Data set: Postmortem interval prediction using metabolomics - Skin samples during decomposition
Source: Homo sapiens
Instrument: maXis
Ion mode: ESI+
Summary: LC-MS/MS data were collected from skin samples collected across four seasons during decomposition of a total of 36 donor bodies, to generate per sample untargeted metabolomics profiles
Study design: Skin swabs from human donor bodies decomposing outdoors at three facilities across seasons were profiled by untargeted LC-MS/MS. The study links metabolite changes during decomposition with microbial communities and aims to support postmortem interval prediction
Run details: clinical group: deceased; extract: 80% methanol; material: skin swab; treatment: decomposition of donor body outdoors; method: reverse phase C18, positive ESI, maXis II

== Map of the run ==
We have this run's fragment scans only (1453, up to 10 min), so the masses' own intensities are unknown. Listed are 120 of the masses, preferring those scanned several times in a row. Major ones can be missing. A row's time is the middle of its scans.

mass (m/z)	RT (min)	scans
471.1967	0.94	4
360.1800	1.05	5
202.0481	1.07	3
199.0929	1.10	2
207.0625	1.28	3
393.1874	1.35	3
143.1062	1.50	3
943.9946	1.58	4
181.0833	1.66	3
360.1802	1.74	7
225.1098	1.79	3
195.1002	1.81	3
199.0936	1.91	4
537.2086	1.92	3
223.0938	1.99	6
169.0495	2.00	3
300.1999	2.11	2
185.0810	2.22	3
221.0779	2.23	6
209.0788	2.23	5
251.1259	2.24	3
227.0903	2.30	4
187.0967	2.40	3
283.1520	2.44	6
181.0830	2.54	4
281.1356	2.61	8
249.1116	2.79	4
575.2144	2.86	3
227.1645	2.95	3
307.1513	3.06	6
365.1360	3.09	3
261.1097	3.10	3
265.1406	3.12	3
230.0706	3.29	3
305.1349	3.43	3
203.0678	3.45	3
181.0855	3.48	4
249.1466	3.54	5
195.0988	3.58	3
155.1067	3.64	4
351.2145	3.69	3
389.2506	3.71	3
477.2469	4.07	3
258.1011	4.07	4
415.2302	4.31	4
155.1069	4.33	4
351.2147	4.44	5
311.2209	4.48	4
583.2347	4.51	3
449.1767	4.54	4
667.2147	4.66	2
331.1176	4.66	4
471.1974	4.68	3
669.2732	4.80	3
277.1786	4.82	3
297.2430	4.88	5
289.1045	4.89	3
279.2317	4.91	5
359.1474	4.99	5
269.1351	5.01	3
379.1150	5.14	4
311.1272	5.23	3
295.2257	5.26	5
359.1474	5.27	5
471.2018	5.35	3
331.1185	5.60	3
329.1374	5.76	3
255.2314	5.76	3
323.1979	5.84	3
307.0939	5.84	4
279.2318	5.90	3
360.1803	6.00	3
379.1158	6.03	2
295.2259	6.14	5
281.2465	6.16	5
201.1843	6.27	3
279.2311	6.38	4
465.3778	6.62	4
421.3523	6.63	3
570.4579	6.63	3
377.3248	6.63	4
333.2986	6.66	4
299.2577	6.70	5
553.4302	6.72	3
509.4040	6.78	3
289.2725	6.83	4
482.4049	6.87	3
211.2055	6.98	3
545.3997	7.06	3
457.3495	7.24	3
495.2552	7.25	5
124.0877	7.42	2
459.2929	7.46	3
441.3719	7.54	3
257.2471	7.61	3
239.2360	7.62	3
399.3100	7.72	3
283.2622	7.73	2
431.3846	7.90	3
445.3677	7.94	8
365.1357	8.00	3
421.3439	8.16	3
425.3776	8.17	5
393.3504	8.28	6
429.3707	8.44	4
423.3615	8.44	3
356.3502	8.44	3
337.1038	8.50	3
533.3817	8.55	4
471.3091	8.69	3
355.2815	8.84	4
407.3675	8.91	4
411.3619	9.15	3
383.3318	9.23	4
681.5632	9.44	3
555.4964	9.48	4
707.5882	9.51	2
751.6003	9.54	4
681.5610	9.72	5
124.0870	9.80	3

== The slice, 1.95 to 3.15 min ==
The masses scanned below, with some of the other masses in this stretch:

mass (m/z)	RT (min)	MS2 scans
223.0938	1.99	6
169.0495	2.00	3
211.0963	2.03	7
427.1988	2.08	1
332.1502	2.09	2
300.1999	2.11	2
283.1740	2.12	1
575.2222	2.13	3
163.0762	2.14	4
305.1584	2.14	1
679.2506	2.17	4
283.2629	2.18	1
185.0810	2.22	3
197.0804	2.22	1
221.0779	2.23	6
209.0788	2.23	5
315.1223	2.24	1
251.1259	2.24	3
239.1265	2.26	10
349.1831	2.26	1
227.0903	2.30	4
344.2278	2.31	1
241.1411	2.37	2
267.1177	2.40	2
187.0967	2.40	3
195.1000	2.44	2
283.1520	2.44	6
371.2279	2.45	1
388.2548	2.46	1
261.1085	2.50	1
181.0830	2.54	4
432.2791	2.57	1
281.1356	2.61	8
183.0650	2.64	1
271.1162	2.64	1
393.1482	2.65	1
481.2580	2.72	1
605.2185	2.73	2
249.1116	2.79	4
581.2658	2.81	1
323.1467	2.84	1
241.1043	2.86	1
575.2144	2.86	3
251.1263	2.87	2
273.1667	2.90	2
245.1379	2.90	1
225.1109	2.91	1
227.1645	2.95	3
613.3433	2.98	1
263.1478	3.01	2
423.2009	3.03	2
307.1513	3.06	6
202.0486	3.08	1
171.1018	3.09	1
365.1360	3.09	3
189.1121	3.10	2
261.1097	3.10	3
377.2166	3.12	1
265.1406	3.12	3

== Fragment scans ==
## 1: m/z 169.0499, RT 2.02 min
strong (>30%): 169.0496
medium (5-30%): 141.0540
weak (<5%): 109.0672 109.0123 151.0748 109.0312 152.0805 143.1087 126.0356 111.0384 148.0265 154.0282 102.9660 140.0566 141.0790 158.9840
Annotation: C8H9O4+; most likely C8H8O4 as [M+H]+. No structure assigned.

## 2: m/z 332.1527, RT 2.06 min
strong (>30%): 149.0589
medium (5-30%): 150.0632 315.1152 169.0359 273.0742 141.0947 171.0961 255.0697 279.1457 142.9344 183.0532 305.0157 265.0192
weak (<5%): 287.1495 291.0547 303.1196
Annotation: C18H22NO5+; most likely C18H18O5 as [M+NH4]+. No structure assigned.
Ranked candidates for C18H18O5 [M+NH4]+:
  Diethylene glycol dibenzoate, O=C(OCCOCCOC(=O)c1ccccc1)c1ccccc1, p=0.38
  something else, p=0.62
Peak assignments:
  149.0589: C9H9O2+
  273.0742: C15H13O5+ (C3H9N lost)

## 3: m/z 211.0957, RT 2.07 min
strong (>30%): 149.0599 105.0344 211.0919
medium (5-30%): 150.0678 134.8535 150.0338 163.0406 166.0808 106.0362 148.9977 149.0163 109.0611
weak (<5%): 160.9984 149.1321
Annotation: [M+H]+ of C11H14O4, probably 2-(2-Hydroxyethoxy)ethyl benzoate, O=C(OCCOCCO)c1ccccc1. Likely class: Benzene and substituted derivatives. This scan alone may not settle the call.
Ranked candidates for C11H14O4 [M+H]+:
  2-(2-Hydroxyethoxy)ethyl benzoate, O=C(OCCOCCO)c1ccccc1, p=0.77
  something else, p=0.23
Peak assignments:
  105.0344: C7H5O+ benzoyl
  149.0599: C9H9O2+ (*CCOC(=O)c1ccccc1)
  163.0406: C9H7O3+

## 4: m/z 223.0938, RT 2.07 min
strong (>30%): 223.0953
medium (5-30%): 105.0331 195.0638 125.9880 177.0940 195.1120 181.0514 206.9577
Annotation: [M+Na]+ of C10H16O4; best candidate, uncertain: diethyl cyclobutane-1,1-dicarboxylate, CCOC(=O)C1(C(=O)OCC)CCC1.

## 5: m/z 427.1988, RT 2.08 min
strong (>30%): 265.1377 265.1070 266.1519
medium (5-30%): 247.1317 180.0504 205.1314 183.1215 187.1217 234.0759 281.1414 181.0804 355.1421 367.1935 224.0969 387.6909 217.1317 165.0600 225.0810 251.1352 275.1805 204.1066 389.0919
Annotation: Mass differences fit C6H10O4 to 281.1414.

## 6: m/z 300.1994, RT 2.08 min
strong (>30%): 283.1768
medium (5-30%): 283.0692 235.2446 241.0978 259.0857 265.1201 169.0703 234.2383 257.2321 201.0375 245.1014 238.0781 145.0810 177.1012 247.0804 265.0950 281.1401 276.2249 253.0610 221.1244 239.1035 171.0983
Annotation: Tentative composition C12H30NO7+. This scan alone may not settle the call. Some main peaks are unassigned, so the spectrum may be mixed.

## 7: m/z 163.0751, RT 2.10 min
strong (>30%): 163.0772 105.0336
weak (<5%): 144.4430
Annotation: Ion formula C10H11O2+; adduct and structure open. This scan alone may not settle the call.
Ranked candidates:
  Benzoylacetone, CC(=O)CC(=O)c1ccccc1 as [M+H]+, p=0.26
  Allyl benzoate, C=CCOC(=O)c1ccccc1 as [M+H]+, p=0.22
  3-hydroxypropyl benzoate, O=C(OCCCO)c1ccccc1 as [M+H-H2O]+, p=0.04
  cyclopropyl benzoate, O=C(OC1CC1)c1ccccc1 as [M+H]+, p=0.04
  something else, p=0.44
Peak assignments:
  105.0336: C7H5O+ (C3H6O lost)
  163.0772: precursor

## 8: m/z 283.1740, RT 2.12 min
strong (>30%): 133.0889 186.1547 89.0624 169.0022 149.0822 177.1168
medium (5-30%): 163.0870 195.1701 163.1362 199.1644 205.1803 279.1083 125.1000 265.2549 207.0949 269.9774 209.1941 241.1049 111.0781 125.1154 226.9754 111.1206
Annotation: Ion formula C12H27O7+; adduct and structure open. This scan alone may not settle the call. Some main peaks are unassigned, so the spectrum may be mixed.

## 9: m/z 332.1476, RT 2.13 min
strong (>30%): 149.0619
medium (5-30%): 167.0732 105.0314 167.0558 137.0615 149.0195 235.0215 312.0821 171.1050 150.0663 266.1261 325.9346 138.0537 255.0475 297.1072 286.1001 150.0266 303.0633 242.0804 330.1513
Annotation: Ion formula C18H22NO5+; adduct and structure open. This scan alone may not settle the call. Some main peaks are unassigned, so the spectrum may be mixed.

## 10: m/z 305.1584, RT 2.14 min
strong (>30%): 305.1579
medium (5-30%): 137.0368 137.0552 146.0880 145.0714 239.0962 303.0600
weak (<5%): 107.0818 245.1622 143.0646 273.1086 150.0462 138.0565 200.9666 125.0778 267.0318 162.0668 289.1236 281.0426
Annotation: Tentative composition C12H26NaO7+. This ion alone may not settle the call.

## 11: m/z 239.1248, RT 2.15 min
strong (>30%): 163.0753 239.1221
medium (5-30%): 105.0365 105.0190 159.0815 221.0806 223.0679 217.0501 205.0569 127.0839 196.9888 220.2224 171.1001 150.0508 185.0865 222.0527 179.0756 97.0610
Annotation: Candidate ion formulas, none certain: C13H19O4+ 0.08.

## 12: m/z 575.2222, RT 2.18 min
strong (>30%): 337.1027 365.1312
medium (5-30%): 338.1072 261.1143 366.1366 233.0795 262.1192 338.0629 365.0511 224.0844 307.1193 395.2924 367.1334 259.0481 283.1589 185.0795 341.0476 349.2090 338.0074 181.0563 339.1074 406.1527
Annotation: C31H36NaO9+; most likely C31H36O9 as [M+Na]+. No structure assigned. This scan alone may not settle the call.
Peak assignments:
  261.1143: C15H17O4+
  307.1193: C16H19O6+
  337.1027: C18H18NaO5+

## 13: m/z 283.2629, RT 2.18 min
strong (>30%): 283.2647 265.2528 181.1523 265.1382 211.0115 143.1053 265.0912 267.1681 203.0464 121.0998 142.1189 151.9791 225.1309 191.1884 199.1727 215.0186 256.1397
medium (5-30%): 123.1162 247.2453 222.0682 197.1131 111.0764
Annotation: Tentative composition C18H35O2+.

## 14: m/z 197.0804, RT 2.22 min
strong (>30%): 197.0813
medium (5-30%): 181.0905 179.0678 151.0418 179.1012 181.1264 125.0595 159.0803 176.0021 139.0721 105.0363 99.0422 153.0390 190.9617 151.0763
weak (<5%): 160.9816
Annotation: Tentative composition C10H13O4+.

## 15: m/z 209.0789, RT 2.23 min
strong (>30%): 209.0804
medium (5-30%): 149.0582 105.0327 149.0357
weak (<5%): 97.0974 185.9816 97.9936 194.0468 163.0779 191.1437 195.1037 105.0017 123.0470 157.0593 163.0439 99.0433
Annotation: Ion formula C11H13O4+; adduct and structure open. This scan alone may not settle the call.
Peak assignments:
  99.0433: C5H7O2+
  105.0327: C7H5O+
  149.0582: C9H9O2+ (C2H4O2 lost)
  209.0804: precursor

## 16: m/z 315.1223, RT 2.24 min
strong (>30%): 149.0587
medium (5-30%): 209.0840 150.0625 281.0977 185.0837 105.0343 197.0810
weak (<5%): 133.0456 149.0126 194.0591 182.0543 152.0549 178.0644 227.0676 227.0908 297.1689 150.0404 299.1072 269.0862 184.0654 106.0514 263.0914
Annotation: Tentatively Diethylene glycol dibenzoate, O=C(OCCOCCOC(=O)c1ccccc1)c1ccccc1 or a related isomer (C18H18O5, [M+H]+).
Ranked candidates for C18H18O5 [M+H]+:
  Diethylene glycol dibenzoate, O=C(OCCOCCOC(=O)c1ccccc1)c1ccccc1, p=0.43
  something else, p=0.57
Peak assignments:
  105.0343: C7H5O+
  149.0587: C9H9O2+
  197.0810: C10H13O4+

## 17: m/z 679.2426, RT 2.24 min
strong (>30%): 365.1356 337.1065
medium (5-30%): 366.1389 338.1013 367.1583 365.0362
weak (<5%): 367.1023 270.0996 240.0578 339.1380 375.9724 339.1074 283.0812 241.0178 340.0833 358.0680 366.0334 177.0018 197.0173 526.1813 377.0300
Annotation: Tentative composition C35H35N8O5S+. This scan alone may not settle the call.
Ranked candidates for C35H34N8O5S [M+H]+:
  [C-]#[N+]C(=Cc1cc2c(s1)-c1ccc(N(C)CCOC(=O)NCc3ccc(COc4nc(N)nc5nc[nH]c45)cc3)cc1C2(C)C)C(=O)OC, p=0.24
  COC(=O)C(C#N)=Cc1cc2c(s1)-c1ccc(N(C)CCOC(=O)NCc3ccc(COc4nc(N)nc5nc[nH]c45)cc3)cc1C2(C)C, p=0.07
  something else, p=0.69

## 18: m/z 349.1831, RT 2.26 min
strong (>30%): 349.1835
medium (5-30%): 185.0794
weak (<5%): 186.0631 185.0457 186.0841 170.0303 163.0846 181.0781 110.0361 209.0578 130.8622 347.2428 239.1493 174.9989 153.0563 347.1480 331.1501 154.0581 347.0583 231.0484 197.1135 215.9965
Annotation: [M+Na]+ of C14H30O8; best candidate, uncertain: heptaethylene glycol, OCCOCCOCCOCCOCCOCCOCCO. This ion alone may not settle the call.
Peak assignments:
  153.0563: C8H9O3+
  197.1135: C9H18NaO3+
  239.1493: C10H23O6+
  349.1835: precursor

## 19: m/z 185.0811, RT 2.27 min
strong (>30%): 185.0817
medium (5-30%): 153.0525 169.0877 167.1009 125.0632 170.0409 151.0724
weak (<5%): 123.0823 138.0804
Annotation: Ion formula C9H13O4+; adduct and structure open. This scan alone may not settle the call.

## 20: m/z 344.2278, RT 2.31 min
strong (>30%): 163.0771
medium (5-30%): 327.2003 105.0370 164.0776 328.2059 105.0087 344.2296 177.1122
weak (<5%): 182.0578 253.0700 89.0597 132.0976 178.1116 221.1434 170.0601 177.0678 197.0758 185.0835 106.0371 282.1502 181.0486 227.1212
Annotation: Comes out with scan 18, and the two masses fit one molecule, C14H30O8, as [M+Na]+ there and [M+NH4]+ here. [M+NH4]+ of C14H30O8, probably heptaethylene glycol, OCCOCCOCCOCCOCCOCCOCCO. This scan alone may not settle the call.
Ranked candidates for C14H30O8 [M+NH4]+:
  heptaethylene glycol, OCCOCCOCCOCCOCCOCCOCCO, p=0.86
  something else, p=0.14
Peak assignments:
  89.0597: C4H9O2+ (*CCOCCO)
  163.0771: C10H11O2+
  177.1122: C8H17O4+ (*CCOCCOCCOCCO)
  327.2003: C14H31O8+ (NH3 lost)
  344.2296: precursor

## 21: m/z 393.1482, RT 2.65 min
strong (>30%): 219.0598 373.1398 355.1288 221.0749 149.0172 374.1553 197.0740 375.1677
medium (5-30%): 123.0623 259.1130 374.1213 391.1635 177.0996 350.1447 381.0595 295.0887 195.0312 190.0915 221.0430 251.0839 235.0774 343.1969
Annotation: Mass differences fit HNCO to 350.1447.

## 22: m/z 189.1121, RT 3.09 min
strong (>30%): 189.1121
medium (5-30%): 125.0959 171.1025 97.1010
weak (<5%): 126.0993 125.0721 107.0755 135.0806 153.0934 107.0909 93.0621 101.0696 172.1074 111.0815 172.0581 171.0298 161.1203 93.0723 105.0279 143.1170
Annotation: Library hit: Azelaic acid; C9H16O4; [M+H]+; O=C(O)CCCCCCCC(=O)O.
Peak assignments:
  97.1010: C7H13+ (C2H4O4 lost)
  125.0959: C8H13O+ (CH2O2 + H2O lost)
  135.0806: C9H11O+ (3 H2O lost)
  171.1025: C9H15O3+ (H2O lost)
  189.1121: precursor

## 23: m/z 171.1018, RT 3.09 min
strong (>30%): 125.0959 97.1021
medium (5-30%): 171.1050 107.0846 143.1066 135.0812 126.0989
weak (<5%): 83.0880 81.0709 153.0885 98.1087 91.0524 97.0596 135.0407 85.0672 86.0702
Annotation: Comes out with scan 22, and together they fit one molecule, C9H16O4, as [M+H]+ there and [M+H-H2O]+ here. The ion is then C9H15O3+.
Peak assignments:
  81.0709: C6H9+ (C3H6O3 lost)
  97.1021: C7H13+ (C2H2O3 lost)
  107.0846: C8H11+ (CH2O2 + H2O lost)
  125.0959: C8H13O+ (CH2O2 lost)
  135.0812: C9H11O+ (2 H2O lost)
  143.1066: C8H15O2+ (CO lost)

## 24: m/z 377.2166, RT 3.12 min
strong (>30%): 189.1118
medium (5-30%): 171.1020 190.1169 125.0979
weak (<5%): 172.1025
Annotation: Comes out with scan 22, and together they fit one molecule, C9H16O4, as [M+H]+ there and [2M+H]+ here. The ion is then C18H33O8+.
Peak assignments:
  125.0979: C8H13O+
  171.1020: C9H15O3+
  189.1118: C9H17O4+

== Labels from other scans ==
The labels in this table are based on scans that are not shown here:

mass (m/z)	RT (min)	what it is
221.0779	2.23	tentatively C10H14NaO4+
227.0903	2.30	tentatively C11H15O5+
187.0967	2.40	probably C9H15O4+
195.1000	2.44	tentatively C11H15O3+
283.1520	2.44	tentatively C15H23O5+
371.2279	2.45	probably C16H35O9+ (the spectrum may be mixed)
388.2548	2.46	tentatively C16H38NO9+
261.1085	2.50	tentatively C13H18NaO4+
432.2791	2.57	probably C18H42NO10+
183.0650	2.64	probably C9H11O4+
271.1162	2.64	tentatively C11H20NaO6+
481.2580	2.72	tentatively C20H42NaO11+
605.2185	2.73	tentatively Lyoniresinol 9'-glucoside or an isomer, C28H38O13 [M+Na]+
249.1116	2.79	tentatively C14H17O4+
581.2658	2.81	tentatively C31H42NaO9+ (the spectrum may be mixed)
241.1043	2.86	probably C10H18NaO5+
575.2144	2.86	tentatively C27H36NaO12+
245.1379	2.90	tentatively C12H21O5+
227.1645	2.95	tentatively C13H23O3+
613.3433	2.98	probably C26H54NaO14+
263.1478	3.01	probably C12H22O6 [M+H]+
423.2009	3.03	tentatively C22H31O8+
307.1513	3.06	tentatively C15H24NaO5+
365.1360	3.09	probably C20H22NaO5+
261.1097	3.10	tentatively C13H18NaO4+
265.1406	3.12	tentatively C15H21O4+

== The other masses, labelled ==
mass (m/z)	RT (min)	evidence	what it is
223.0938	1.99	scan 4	tentatively diethyl cyclobutane-1,1-dicarboxylate, C10H16O4 [M+Na]+
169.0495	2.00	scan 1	probably C8H8O4 [M+H]+
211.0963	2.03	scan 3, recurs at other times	likely 2-(2-Hydroxyethoxy)ethyl benzoate, C11H14O4 [M+H]+, usually a lab contaminant (perhaps background, or a peak's tail)
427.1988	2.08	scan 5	not assigned
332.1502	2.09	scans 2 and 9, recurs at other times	probably C18H18O5 [M+NH4]+ (perhaps background, or a peak's tail)
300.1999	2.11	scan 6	tentatively C12H30NO7+ (the spectrum may be mixed)
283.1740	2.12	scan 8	probably C12H27O7+ (the spectrum may be mixed)
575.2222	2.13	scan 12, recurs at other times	probably C31H36O9 [M+Na]+ (perhaps background, or a peak's tail)
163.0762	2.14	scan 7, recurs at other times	probably C10H11O2+ (perhaps background, or a peak's tail)
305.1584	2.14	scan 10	tentatively C12H26NaO7+
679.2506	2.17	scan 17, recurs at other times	tentatively C35H35N8O5S+ (perhaps background, or a peak's tail)
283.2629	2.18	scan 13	tentatively C18H35O2+
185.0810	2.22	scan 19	probably C9H13O4+
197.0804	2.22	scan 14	tentatively C10H13O4+
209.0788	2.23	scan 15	probably C11H13O4+
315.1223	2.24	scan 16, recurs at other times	tentatively Diethylene glycol dibenzoate or an isomer, C18H18O5 [M+H]+, usually a lab contaminant (perhaps background, or a peak's tail)
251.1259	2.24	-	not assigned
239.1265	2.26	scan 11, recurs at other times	not assigned (perhaps background, or a peak's tail)
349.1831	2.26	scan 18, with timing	probably [M+Na]+ of the molecule that gives 344.2278 (likely heptaethylene glycol), usually a lab contaminant
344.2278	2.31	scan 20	likely heptaethylene glycol, C14H30O8 [M+NH4]+, usually a lab contaminant
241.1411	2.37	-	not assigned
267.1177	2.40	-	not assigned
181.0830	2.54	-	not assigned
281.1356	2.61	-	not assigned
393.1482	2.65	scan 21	not assigned
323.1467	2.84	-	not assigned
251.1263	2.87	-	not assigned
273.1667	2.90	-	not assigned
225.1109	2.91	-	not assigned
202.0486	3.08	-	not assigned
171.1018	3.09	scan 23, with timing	probably [M+H-H2O]+ of the molecule that gives 189.1121 (putatively Azelaic acid)
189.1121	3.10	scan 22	putatively Azelaic acid, C9H16O4 [M+H]+
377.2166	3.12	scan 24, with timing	probably [2M+H]+ of the molecule that gives 189.1121 (putatively Azelaic acid)

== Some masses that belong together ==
- At 2.31 min, 2 masses probably come from one molecule, likely heptaethylene glycol (C14H30O8), usually a lab contaminant: 344.2278 [M+NH4]+ and 349.1831 [M+Na]+.
- At 3.10 min, 3 masses probably come from one molecule, putatively Azelaic acid (C9H16O4): 189.1121 [M+H]+, 171.1018 [M+H-H2O]+ and 377.2166 [2M+H]+.